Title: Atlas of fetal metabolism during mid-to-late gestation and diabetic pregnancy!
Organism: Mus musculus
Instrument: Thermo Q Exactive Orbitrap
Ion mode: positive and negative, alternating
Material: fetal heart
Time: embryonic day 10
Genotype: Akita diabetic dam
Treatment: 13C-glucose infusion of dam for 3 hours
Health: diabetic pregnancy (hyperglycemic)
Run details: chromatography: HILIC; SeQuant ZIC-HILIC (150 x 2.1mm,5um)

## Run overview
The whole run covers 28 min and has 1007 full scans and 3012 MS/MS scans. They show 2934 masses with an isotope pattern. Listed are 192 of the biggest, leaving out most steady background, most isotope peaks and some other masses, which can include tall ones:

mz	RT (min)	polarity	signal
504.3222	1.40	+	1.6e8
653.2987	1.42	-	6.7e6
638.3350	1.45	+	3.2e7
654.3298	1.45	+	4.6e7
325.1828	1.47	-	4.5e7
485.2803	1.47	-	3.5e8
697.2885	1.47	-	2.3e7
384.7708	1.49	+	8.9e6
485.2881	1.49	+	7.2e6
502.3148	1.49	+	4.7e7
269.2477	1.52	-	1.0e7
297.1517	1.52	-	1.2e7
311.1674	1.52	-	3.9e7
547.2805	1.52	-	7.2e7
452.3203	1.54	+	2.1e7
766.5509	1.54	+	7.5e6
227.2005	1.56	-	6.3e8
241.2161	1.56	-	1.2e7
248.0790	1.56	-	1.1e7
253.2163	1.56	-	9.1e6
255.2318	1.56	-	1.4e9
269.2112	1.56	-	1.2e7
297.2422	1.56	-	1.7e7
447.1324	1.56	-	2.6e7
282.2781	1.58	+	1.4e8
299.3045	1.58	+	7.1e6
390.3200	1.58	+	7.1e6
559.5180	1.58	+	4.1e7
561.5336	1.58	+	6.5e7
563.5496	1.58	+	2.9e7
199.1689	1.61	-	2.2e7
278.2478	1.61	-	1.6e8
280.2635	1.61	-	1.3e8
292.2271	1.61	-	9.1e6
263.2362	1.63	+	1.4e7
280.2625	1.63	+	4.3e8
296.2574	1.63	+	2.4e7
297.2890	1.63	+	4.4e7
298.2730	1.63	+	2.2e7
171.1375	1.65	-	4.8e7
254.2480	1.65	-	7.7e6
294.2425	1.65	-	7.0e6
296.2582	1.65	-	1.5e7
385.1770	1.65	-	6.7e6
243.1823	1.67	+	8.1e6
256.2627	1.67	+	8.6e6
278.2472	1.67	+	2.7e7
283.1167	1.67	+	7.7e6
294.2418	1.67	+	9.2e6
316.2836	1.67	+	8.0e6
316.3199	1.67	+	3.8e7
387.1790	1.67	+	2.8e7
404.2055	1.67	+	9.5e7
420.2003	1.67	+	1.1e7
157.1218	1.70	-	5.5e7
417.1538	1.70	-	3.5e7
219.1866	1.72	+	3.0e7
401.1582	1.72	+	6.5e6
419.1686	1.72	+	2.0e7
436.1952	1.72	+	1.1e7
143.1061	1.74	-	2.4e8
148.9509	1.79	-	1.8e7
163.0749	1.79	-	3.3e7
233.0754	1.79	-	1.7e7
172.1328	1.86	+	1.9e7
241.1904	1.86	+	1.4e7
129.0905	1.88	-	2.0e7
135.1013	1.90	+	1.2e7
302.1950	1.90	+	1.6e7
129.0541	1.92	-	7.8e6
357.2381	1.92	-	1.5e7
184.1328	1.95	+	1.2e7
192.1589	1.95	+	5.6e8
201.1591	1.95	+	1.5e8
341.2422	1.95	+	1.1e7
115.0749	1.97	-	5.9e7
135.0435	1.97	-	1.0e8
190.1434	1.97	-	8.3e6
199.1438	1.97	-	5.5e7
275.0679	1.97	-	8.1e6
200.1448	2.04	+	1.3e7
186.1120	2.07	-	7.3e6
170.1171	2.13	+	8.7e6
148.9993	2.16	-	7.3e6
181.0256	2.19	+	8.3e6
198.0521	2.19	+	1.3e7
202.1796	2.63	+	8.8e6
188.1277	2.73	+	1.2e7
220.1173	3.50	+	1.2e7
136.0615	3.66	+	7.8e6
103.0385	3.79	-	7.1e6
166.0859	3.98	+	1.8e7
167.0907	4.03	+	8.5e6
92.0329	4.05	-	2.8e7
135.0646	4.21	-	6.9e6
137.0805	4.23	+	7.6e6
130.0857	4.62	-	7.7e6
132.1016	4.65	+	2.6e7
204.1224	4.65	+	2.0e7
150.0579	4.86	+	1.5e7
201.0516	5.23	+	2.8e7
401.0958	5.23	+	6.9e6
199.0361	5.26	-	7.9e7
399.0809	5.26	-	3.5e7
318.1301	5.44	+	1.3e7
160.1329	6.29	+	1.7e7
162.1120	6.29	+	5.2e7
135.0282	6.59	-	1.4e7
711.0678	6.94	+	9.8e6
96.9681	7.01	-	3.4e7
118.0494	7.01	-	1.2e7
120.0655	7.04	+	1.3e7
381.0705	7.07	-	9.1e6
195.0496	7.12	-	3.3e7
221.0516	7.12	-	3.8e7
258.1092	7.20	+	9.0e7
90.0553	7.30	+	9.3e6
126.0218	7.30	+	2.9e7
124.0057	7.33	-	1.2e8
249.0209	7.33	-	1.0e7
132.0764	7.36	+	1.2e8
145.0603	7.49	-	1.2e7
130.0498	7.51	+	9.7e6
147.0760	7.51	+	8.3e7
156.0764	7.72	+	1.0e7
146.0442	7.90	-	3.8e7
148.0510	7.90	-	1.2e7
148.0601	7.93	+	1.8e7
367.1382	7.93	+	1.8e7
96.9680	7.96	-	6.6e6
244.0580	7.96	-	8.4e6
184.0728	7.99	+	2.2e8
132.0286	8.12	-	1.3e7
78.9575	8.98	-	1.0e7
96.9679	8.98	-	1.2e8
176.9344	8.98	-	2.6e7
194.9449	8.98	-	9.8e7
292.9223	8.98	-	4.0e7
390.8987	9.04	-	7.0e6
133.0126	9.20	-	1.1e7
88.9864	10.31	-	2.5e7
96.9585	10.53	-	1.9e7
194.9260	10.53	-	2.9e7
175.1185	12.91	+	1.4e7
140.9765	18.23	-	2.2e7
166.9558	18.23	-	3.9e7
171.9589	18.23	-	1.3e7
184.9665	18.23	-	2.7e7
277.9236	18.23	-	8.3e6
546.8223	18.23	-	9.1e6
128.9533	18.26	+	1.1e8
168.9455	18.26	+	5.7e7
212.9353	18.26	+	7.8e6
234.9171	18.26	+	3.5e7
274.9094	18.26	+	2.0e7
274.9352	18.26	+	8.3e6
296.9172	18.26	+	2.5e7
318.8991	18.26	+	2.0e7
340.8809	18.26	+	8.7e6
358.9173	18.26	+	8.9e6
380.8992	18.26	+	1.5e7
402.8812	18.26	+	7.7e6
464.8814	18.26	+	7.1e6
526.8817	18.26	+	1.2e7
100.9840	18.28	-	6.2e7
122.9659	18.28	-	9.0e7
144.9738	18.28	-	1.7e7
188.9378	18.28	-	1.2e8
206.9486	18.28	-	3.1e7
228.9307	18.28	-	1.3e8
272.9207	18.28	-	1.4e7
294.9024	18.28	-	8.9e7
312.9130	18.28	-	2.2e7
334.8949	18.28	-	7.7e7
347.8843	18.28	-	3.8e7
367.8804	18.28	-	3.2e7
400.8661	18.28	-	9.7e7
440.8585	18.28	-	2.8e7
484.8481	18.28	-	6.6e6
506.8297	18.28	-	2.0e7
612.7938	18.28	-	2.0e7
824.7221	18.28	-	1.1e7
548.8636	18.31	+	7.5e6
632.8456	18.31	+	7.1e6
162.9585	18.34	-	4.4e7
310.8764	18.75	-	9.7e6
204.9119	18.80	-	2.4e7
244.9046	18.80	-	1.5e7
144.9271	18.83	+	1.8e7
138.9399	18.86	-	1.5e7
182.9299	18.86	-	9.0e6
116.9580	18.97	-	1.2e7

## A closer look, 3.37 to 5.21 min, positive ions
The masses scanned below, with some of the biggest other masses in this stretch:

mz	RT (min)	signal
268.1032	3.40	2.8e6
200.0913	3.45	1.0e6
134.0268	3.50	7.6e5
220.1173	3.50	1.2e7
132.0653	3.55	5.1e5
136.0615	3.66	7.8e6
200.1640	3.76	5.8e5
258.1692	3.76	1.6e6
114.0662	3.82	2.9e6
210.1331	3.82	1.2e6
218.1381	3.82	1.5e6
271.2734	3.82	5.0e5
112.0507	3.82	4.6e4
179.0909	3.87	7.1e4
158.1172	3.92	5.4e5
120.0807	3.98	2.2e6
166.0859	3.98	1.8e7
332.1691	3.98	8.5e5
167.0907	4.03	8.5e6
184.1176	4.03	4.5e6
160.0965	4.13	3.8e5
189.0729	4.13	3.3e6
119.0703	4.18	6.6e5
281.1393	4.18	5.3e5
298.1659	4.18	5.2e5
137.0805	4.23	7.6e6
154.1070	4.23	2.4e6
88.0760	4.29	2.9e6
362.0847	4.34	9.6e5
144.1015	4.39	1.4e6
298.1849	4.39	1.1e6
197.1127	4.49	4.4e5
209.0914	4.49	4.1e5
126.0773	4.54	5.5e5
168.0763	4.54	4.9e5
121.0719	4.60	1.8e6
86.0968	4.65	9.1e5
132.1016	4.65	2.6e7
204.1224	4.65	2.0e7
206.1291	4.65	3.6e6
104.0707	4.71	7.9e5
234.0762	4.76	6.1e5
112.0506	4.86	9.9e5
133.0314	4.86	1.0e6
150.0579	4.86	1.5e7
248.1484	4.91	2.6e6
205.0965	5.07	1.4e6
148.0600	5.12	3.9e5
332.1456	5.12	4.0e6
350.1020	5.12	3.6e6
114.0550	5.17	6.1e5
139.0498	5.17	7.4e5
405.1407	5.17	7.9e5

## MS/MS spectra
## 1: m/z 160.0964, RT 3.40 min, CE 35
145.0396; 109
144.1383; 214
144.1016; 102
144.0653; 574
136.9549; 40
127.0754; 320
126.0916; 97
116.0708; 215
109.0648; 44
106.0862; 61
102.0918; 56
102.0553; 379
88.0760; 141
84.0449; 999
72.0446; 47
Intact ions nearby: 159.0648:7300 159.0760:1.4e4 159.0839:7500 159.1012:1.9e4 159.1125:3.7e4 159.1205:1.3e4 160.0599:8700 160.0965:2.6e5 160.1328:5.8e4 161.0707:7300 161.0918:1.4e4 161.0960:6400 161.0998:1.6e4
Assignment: Ion C7H14NO3+, likely [M+H]+ of C7H13NO3; structure open.
Assigned peaks:
144.0653 = C6H10NO3+ (CH4 lost)
116.0708 = C5H10NO2+ (C2H4O lost)
106.0862 = C4H12NO2+ (C3H2O lost)
102.0918 = C5H12NO+ (C2H2O2 lost)
102.0553 = C4H8NO2+ (C3H6O lost)
88.0760 = C4H10NO+ (C3H4O2 lost)
84.0449 = C4H6NO+ (C3H8O2 lost)
72.0446 = C3H6NO+ (C4H8O2 lost)
Structure candidates for C7H13NO3 [M+H]+, most likely first:
2-(butanoylamino)propanoic acid, CCCC(=O)NC(C)C(=O)O 9%
2-(4-oxopentan-2-ylamino)acetic acid, CC(=O)CC(C)NCC(=O)O 3%
something else 88%

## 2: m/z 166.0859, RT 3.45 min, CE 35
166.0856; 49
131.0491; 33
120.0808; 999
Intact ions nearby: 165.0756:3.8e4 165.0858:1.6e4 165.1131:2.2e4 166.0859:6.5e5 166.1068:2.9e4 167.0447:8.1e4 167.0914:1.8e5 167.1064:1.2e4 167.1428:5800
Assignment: [M+H]+, C9H11NO2, NC(Cc1ccccc1)C(=O)O, Phenylalanine [level 2] No standard was run, so an isomer is possible.
Assigned peaks:
166.0856 = C9H12NO2+ (precursor)
131.0491 = C9H7O+ (H2O + NH3 lost)
120.0808 = C8H10N+ (CH2O2 lost)

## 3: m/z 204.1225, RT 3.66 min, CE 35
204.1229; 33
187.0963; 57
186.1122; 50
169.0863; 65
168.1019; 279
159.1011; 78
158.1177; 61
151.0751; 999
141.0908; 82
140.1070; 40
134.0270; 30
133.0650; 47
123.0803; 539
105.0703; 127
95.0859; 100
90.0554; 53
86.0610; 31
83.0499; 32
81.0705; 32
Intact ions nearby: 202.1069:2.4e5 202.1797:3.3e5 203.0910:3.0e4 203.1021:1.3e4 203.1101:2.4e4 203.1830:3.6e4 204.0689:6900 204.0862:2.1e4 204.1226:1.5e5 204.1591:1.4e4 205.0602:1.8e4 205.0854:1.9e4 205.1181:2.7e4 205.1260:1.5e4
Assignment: Ion formula C9H18NO4+; adduct and structure open.
Assigned peaks:
204.1229 = C9H18NO4+ (precursor)
187.0963 = C9H15O4+ (NH3 lost)
186.1122 = C9H16NO3+ (H2O lost)
169.0863 = C9H13O3+ (H2O + NH3 lost)
168.1019 = C9H14NO2+ (2 H2O lost)
159.1011 = C8H15O3+ (CH3NO lost)
158.1177 = C8H16NO2+ (CH2O2 lost)
151.0751 = C9H11O2+ (2 H2O + NH3 lost)
141.0908 = C8H13O2+ (CH5NO2 lost)
140.1070 = C8H14NO+ (CH2O2 + H2O lost)
133.0650 = C9H9O+
123.0803 = C8H11O+
105.0703 = C8H9+
95.0859 = C7H11+ (C2H7NO4 lost)
90.0554 = C3H8NO2+ (C6H10O2 lost)

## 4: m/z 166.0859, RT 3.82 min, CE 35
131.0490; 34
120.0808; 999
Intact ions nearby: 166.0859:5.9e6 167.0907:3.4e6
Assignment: [M+H]+ of Phenylalanine (C9H11NO2); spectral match. NC(Cc1ccccc1)C(=O)O. Compound class: Organic acids and derivatives / Carboxylic acids and derivatives.
Assigned peaks:
131.0490 = C9H7O+ (H2O + NH3 lost)
120.0808 = C8H10N+ (CH2O2 lost)

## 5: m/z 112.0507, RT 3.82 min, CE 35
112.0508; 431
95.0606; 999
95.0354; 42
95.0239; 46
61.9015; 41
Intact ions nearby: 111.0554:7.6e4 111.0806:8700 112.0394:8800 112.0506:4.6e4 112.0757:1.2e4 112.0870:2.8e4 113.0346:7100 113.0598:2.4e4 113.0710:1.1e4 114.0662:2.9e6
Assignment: Ion formula C4H6N3O+; adduct and structure open. A better scan would help confirm this. Much of the strong signal is not assigned to this ion. The spectrum may be mixed.

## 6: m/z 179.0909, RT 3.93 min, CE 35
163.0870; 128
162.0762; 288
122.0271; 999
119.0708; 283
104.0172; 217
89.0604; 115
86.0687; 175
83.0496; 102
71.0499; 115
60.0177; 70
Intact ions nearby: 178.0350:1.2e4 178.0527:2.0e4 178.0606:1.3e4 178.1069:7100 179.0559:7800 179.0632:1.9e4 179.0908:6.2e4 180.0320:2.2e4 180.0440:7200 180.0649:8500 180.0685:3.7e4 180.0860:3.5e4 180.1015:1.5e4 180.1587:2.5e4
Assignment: Ion C7H15O5+, likely [M+H]+ of C7H14O5; structure open. Much of the strong signal is not assigned to this ion.

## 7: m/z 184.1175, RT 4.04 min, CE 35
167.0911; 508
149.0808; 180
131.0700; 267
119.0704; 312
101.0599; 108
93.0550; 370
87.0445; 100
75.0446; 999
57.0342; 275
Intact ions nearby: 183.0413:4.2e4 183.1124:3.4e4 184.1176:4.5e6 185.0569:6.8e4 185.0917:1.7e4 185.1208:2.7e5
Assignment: Ion C6H18NO5+, likely [M+NH4]+ of C6H14O5; structure open. Likely class: Glycerolipids.
Assigned peaks:
167.0911 = C6H15O5+ (NH3 lost)
149.0808 = C6H13O4+ (H2O + NH3 lost)
131.0700 = C6H11O3+ (2 H2O + NH3 lost)
119.0704 = C5H11O3+
101.0599 = C5H9O2+
93.0550 = C3H9O3+ (C3H9NO2 lost)
87.0445 = C4H7O2+
75.0446 = C3H7O2+
57.0342 = C3H5O+
Structure candidates for C6H14O5 [M+NH4]+, most likely first:
Diglycerol, OCC(O)COCC(O)CO 48%
something else 52%

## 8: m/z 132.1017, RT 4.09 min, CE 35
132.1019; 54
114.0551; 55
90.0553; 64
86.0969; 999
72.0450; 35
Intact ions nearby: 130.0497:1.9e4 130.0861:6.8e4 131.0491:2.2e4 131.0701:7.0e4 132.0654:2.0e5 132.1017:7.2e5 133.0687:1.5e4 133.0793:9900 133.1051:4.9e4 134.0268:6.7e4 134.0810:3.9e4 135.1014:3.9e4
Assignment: Ion C6H14NO2+, likely [M+H]+ of C6H13NO2; structure open. Likely class: Carboxylic acids and derivatives.
Assigned peaks:
132.1019 = C6H14NO2+ (precursor)
90.0553 = C3H8NO2+ (C3H6 lost)
86.0969 = C5H12N+ (CH2O2 lost)
Structure candidates for C6H13NO2 [M+H]+, most likely first:
Leucine, CC(C)CC(N)C(=O)O 27%
Isoleucine, CCC(C)C(N)C(=O)O 6%
something else 67%

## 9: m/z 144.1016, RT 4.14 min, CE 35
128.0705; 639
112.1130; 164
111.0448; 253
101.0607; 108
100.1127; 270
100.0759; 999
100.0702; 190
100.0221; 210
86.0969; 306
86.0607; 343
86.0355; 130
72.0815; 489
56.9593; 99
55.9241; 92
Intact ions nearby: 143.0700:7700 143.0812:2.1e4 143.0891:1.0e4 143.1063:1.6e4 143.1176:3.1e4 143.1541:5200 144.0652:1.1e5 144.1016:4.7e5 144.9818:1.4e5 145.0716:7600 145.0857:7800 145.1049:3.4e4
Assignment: Ion formula C7H14NO2+; adduct and structure open.
Assigned peaks:
128.0705 = C6H10NO2+ (CH4 lost)
101.0607 = C5H9O2+ (C2H5N lost)
100.1127 = C6H14N+ (CO2 lost)
100.0759 = C5H10NO+ (C2H4O lost)
86.0969 = C5H12N+ (C2H2O2 lost)
86.0607 = C4H8NO+ (C3H6O lost)
72.0815 = C4H10N+ (C3H4O2 lost)

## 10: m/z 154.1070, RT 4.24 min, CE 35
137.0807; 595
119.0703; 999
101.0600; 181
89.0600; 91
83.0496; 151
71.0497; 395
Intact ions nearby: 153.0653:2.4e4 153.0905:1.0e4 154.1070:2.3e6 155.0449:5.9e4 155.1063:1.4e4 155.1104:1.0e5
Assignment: [M+NH4]+ of C5H12O4, probably Pentaerythritol, OCC(CO)(CO)CO. Likely class: Organooxygen compounds.
Assigned peaks:
137.0807 = C5H13O4+ (NH3 lost)
119.0703 = C5H11O3+ (H2O + NH3 lost)
101.0600 = C5H9O2+ (2 H2O + NH3 lost)
89.0600 = C4H9O2+
83.0496 = C5H7O+
71.0497 = C4H7O+
Structure candidates for C5H12O4 [M+NH4]+, most likely first:
Pentaerythritol, OCC(CO)(CO)CO 74%
2-Methylerythritol, CC(O)(CO)C(O)CO 3%
something else 23%

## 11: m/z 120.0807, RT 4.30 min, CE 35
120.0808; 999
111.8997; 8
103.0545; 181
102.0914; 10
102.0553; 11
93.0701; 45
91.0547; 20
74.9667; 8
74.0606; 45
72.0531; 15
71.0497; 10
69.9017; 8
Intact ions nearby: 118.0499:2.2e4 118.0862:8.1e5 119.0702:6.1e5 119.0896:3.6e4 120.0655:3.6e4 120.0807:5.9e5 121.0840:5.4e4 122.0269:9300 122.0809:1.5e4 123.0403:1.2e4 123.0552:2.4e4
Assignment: This mass peaks at the same time as that of scan 2, which has this ion among its fragments, so it may be a piece formed before the scan. From this scan alone: Ion formula C8H10N+; adduct and structure open.
Assigned peaks:
120.0808 = C8H10N+ (precursor)
103.0545 = C8H7+ (NH3 lost)
93.0701 = C7H9+ (HCN lost)
91.0547 = C7H7+ (CH3N lost)

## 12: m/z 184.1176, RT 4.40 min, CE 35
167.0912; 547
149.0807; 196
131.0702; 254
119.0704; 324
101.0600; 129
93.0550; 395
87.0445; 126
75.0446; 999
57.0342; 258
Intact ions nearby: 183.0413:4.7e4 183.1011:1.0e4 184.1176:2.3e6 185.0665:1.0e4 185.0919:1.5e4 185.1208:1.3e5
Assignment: Ion C6H18NO5+, likely [M+NH4]+ of C6H14O5; structure open. Likely class: Glycerolipids.
Assigned peaks:
167.0912 = C6H15O5+ (NH3 lost)
149.0807 = C6H13O4+ (H2O + NH3 lost)
131.0702 = C6H11O3+ (2 H2O + NH3 lost)
119.0704 = C5H11O3+
101.0600 = C5H9O2+
93.0550 = C3H9O3+ (C3H9NO2 lost)
87.0445 = C4H7O2+
75.0446 = C3H7O2+
57.0342 = C3H5O+
Structure candidates for C6H14O5 [M+NH4]+, most likely first:
Diglycerol, OCC(O)COCC(O)CO 48%
something else 52%

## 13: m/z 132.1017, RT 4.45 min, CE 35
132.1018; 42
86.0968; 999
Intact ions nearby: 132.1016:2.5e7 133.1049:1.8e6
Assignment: Ion C6H14NO2+, likely [M+H]+ of C6H13NO2; structure open. Likely class: Carboxylic acids and derivatives.
Assigned peaks:
132.1018 = C6H14NO2+ (precursor)
86.0968 = C5H12N+ (CH2O2 lost)
Structure candidates for C6H13NO2 [M+H]+, most likely first:
Isoleucine, CCC(C)C(N)C(=O)O 27%
Leucine, CC(C)CC(N)C(=O)O 5%
something else 68%

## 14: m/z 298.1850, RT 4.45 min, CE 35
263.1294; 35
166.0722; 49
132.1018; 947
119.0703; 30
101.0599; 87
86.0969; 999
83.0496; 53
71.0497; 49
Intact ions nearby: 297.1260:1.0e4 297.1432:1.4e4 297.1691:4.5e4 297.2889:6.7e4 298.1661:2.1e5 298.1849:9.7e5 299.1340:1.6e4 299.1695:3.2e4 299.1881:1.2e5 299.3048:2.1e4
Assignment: Candidate ion formulas, none certain: C12H28NO7+, score 0.88. If C12H28NO7+: assigned product ions: 101.0599 C5H9O2+, 83.0496 C5H7O+, 71.0497 C4H7O+.

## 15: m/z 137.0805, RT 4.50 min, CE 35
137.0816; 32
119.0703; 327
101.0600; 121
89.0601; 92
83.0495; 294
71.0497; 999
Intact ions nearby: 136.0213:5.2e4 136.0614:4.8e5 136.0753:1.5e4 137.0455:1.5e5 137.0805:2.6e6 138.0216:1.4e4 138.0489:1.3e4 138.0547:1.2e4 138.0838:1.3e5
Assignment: This mass peaks at the same time as that of scan 10, and together they fit one molecule, C5H12O4, as [M+NH4]+ there and [M+H]+ here. [M+H]+ of C5H12O4, probably Pentaerythritol, OCC(CO)(CO)CO.
Assigned peaks:
137.0816 = C5H13O4+ (precursor)
119.0703 = C5H11O3+ (H2O lost)
101.0600 = C5H9O2+ (2 H2O lost)
89.0601 = C4H9O2+ (CH4O2 lost)
83.0495 = C5H7O+ (3 H2O lost)
71.0497 = C4H7O+
Structure candidates for C5H12O4 [M+H]+, most likely first:
Pentaerythritol, OCC(CO)(CO)CO 73%
2-Methylerythritol, CC(O)(CO)C(O)CO 4%
something else 23%

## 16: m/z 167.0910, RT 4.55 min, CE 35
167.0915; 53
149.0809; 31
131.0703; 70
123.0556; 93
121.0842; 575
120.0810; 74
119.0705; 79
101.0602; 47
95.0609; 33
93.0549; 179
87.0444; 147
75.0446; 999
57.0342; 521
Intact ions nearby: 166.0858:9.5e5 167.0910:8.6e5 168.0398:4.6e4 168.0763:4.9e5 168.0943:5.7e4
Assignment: This mass peaks at the same time as that of scan 7, and the two masses fit one molecule, C6H14O5, as [M+NH4]+ there and [M+H]+ here. [M+H]+ of C6H14O5, probably Diglycerol, OCC(O)COCC(O)CO. Likely class: Glycerolipids.
Assigned peaks:
167.0915 = C6H15O5+ (precursor)
131.0703 = C6H11O3+ (2 H2O lost)
119.0705 = C5H11O3+ (CH4O2 lost)
101.0602 = C5H9O2+
93.0549 = C3H9O3+ (C3H6O2 lost)
87.0444 = C4H7O2+
75.0446 = C3H7O2+ (C3H8O3 lost)
57.0342 = C3H5O+
Structure candidates for C6H14O5 [M+H]+, most likely first:
Diglycerol, OCC(O)COCC(O)CO 71%
something else 29%

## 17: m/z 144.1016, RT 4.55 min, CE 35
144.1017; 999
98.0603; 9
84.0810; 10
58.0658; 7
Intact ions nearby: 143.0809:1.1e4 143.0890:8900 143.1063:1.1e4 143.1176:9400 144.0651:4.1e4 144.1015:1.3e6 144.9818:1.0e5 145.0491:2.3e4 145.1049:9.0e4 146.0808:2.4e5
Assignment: Ion formula C7H14NO2+; adduct and structure open.
Assigned peaks:
144.1017 = C7H14NO2+ (precursor)
98.0603 = C5H8NO+ (C2H6O lost)
84.0810 = C5H10N+ (C2H4O2 lost)
58.0658 = C3H8N+ (C4H6O2 lost)

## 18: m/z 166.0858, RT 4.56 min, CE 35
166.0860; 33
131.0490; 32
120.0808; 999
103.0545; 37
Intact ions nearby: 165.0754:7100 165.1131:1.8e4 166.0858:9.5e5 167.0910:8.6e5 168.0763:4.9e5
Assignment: Precursor loses CH2O2 to 120.0808. Low-mass fragments fit 120.0808 C8H10N+.

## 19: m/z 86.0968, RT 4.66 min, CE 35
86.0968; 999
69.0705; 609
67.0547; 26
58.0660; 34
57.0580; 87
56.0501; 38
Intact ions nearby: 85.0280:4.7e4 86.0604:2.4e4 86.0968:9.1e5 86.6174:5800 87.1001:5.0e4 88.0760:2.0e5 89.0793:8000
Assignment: This mass peaks at the same time as that of scan 8, whose fragments include this mass, so it may be a piece formed before the scan. Without that clue: Ion C5H12N+, likely [M+H]+ of C5H11N; structure open.
Assigned peaks:
86.0968 = C5H12N+ (precursor)
69.0705 = C5H9+ (NH3 lost)
58.0660 = C3H8N+ (C2H4 lost)
56.0501 = C3H6N+ (C2H6 lost)

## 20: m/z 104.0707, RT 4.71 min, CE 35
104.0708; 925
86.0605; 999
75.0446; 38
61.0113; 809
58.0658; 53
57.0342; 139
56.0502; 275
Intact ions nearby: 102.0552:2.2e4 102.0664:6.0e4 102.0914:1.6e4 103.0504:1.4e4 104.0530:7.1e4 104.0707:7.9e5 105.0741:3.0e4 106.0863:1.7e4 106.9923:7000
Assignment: Tentatively 3-aminoisobutanoic acid, CC(CN)C(=O)O (C4H9NO2, [M+H]+).
Assigned peaks:
104.0708 = C4H10NO2+ (precursor)
86.0605 = C4H8NO+ (H2O lost)
58.0658 = C3H8N+ (CH2O2 lost)
57.0342 = C3H5O+ (CH5NO lost)
56.0502 = C3H6N+ (CH4O2 lost)
Structure candidates for C4H9NO2 [M+H]+, most likely first:
3-aminoisobutanoic acid, CC(CN)C(=O)O 61%
something else 39%

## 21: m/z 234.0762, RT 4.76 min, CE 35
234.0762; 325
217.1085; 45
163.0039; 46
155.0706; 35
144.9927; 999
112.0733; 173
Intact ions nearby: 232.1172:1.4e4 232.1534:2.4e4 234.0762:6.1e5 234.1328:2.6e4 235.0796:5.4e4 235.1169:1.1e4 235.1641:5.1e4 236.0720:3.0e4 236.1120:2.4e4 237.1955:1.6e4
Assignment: Tentatively C[N+](C)(CCO)CCCS(=O)(=O)[O-] (C7H17NO4S, [M+Na]+). Likely class: Organic sulfonic acids and derivatives.
Assigned peaks:
234.0762 = C7H17NNaO4S+ (precursor)
163.0039 = C3H8NaO4S+ (C4H9N lost)
144.9927 = C3H6NaO3S+ (C4H11NO lost)
112.0733 = C4H11NNaO+ (C3H6O3S lost)
Structure candidates for C7H17NO4S [M+Na]+, most likely first:
C[N+](C)(CCO)CCCS(=O)(=O)[O-] 58%
something else 42%

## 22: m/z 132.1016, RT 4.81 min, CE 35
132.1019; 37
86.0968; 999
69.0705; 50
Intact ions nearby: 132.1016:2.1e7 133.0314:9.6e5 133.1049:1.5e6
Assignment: Ion C6H14NO2+, likely [M+H]+ of C6H13NO2; structure open. Likely class: Carboxylic acids and derivatives.
Assigned peaks:
132.1019 = C6H14NO2+ (precursor)
86.0968 = C5H12N+ (CH2O2 lost)
69.0705 = C5H9+ (CH5NO2 lost)
Structure candidates for C6H13NO2 [M+H]+, most likely first:
Leucine, CC(C)CC(N)C(=O)O 32%
Isoleucine, CCC(C)C(N)C(=O)O 9%
Norleucine, CCCCC(N)C(=O)O 4%
something else 55%

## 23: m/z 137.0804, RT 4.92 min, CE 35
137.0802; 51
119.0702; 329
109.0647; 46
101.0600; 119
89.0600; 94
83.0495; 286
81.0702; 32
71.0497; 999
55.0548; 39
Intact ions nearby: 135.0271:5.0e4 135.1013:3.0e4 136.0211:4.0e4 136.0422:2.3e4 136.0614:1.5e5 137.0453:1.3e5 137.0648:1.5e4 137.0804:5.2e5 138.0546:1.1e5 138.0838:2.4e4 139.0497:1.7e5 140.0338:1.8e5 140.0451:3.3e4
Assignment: This mass peaks at the same time as that of scan 10, and together they fit one molecule, C5H12O4, as [M+NH4]+ there and [M+H]+ here. That would make the ion C5H13O4+.
Assigned peaks:
137.0802 = C5H13O4+ (precursor)
119.0702 = C5H11O3+ (H2O lost)
101.0600 = C5H9O2+ (2 H2O lost)
89.0600 = C4H9O2+ (CH4O2 lost)
83.0495 = C5H7O+ (3 H2O lost)
71.0497 = C4H7O+

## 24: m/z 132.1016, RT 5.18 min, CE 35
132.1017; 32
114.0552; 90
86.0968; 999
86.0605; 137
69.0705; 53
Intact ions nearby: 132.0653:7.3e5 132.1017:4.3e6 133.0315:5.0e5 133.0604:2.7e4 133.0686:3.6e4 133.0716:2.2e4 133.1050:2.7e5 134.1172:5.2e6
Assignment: Tentatively Isoleucine, CCC(C)C(N)C(=O)O or a related isomer (C6H13NO2, [M+H]+). Likely class: Carboxylic acids and derivatives.
Assigned peaks:
132.1017 = C6H14NO2+ (precursor)
86.0968 = C5H12N+ (CH2O2 lost)
86.0605 = C4H8NO+ (C2H6O lost)
69.0705 = C5H9+ (CH5NO2 lost)

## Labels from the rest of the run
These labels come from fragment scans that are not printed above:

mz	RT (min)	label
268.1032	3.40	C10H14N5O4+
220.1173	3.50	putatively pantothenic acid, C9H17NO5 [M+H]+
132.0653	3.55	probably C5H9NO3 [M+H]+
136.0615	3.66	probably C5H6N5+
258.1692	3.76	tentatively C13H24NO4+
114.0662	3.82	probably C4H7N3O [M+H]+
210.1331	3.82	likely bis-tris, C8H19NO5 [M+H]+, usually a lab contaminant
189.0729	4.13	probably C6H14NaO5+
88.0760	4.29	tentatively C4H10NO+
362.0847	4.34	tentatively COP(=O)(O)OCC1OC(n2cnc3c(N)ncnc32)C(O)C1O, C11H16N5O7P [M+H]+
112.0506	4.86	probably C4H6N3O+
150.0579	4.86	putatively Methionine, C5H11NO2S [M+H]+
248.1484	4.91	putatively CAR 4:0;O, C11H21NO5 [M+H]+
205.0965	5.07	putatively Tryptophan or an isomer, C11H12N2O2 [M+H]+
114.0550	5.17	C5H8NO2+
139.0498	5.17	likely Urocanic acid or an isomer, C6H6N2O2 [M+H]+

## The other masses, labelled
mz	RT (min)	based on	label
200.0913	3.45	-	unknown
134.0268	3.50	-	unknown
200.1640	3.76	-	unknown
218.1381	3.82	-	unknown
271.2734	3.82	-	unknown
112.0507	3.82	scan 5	probably C4H6N3O+ (the spectrum may be mixed)
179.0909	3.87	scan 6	probably C7H14O5 [M+H]+ (the spectrum may be mixed)
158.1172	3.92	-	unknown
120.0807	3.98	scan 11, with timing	C8H10N+, probably an in-source fragment of the molecule that gives 166.0859 (putatively Phenylalanine)
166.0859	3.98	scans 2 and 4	putatively Phenylalanine, C9H11NO2 [M+H]+
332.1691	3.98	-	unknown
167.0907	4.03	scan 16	likely Diglycerol, C6H14O5 [M+H]+
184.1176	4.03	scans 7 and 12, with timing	probably [M+NH4]+ of the molecule that gives 167.0907 (likely Diglycerol)
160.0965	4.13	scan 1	probably C7H13NO3 [M+H]+
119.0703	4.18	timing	probably [M+H-H2O]+ of the molecule that gives 137.0805 (likely Pentaerythritol)
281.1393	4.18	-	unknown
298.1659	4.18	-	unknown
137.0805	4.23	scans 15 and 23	likely Pentaerythritol, C5H12O4 [M+H]+
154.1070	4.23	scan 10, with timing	probably [M+NH4]+ of the molecule that gives 137.0805 (likely Pentaerythritol)
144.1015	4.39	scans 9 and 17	C7H14NO2+
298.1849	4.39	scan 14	unknown
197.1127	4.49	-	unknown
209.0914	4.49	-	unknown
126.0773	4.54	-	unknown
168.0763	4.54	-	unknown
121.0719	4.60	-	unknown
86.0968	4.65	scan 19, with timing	C5H12N+, probably an in-source fragment of the molecule that gives 132.1016 (tentatively Isoleucine or an isomer)
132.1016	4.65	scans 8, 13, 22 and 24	tentatively Isoleucine or an isomer, C6H13NO2 [M+H]+
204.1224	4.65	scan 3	C9H18NO4+
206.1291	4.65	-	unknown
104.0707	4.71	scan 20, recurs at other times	tentatively 3-aminoisobutanoic acid, C4H9NO2 [M+H]+ (perhaps background, or a peak's tail)
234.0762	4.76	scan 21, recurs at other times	tentatively C[N+](C)(CCO)CCCS(=O)(=O)[O-], C7H17NO4S [M+Na]+, usually a lab contaminant (perhaps background, or a peak's tail)
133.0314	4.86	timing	probably [M+H-NH3]+ of the molecule that gives 150.0579 (putatively Methionine)
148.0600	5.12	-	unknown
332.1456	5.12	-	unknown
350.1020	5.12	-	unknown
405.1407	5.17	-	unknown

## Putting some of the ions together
- At 3.98 min, 2 masses probably come from one molecule, putatively Phenylalanine (C9H11NO2): 166.0859 [M+H]+ and 120.0807 fragment.
- At 4.03 min, 2 masses probably come from one molecule, likely Diglycerol (C6H14O5): 167.0907 [M+H]+ and 184.1176 [M+NH4]+.
- At 4.23 min, 3 masses probably come from one molecule, likely Pentaerythritol (C5H12O4): 137.0805 [M+H]+, 154.1070 [M+NH4]+ and 119.0703 [M+H-H2O]+.
- At 4.65 min, 2 masses probably come from one molecule, tentatively Isoleucine or an isomer (C6H13NO2): 132.1016 [M+H]+ and 86.0968 fragment.
- At 4.86 min, 2 masses probably come from one molecule, putatively Methionine (C5H11NO2S): 150.0579 [M+H]+ and 133.0314 [M+H-NH3]+.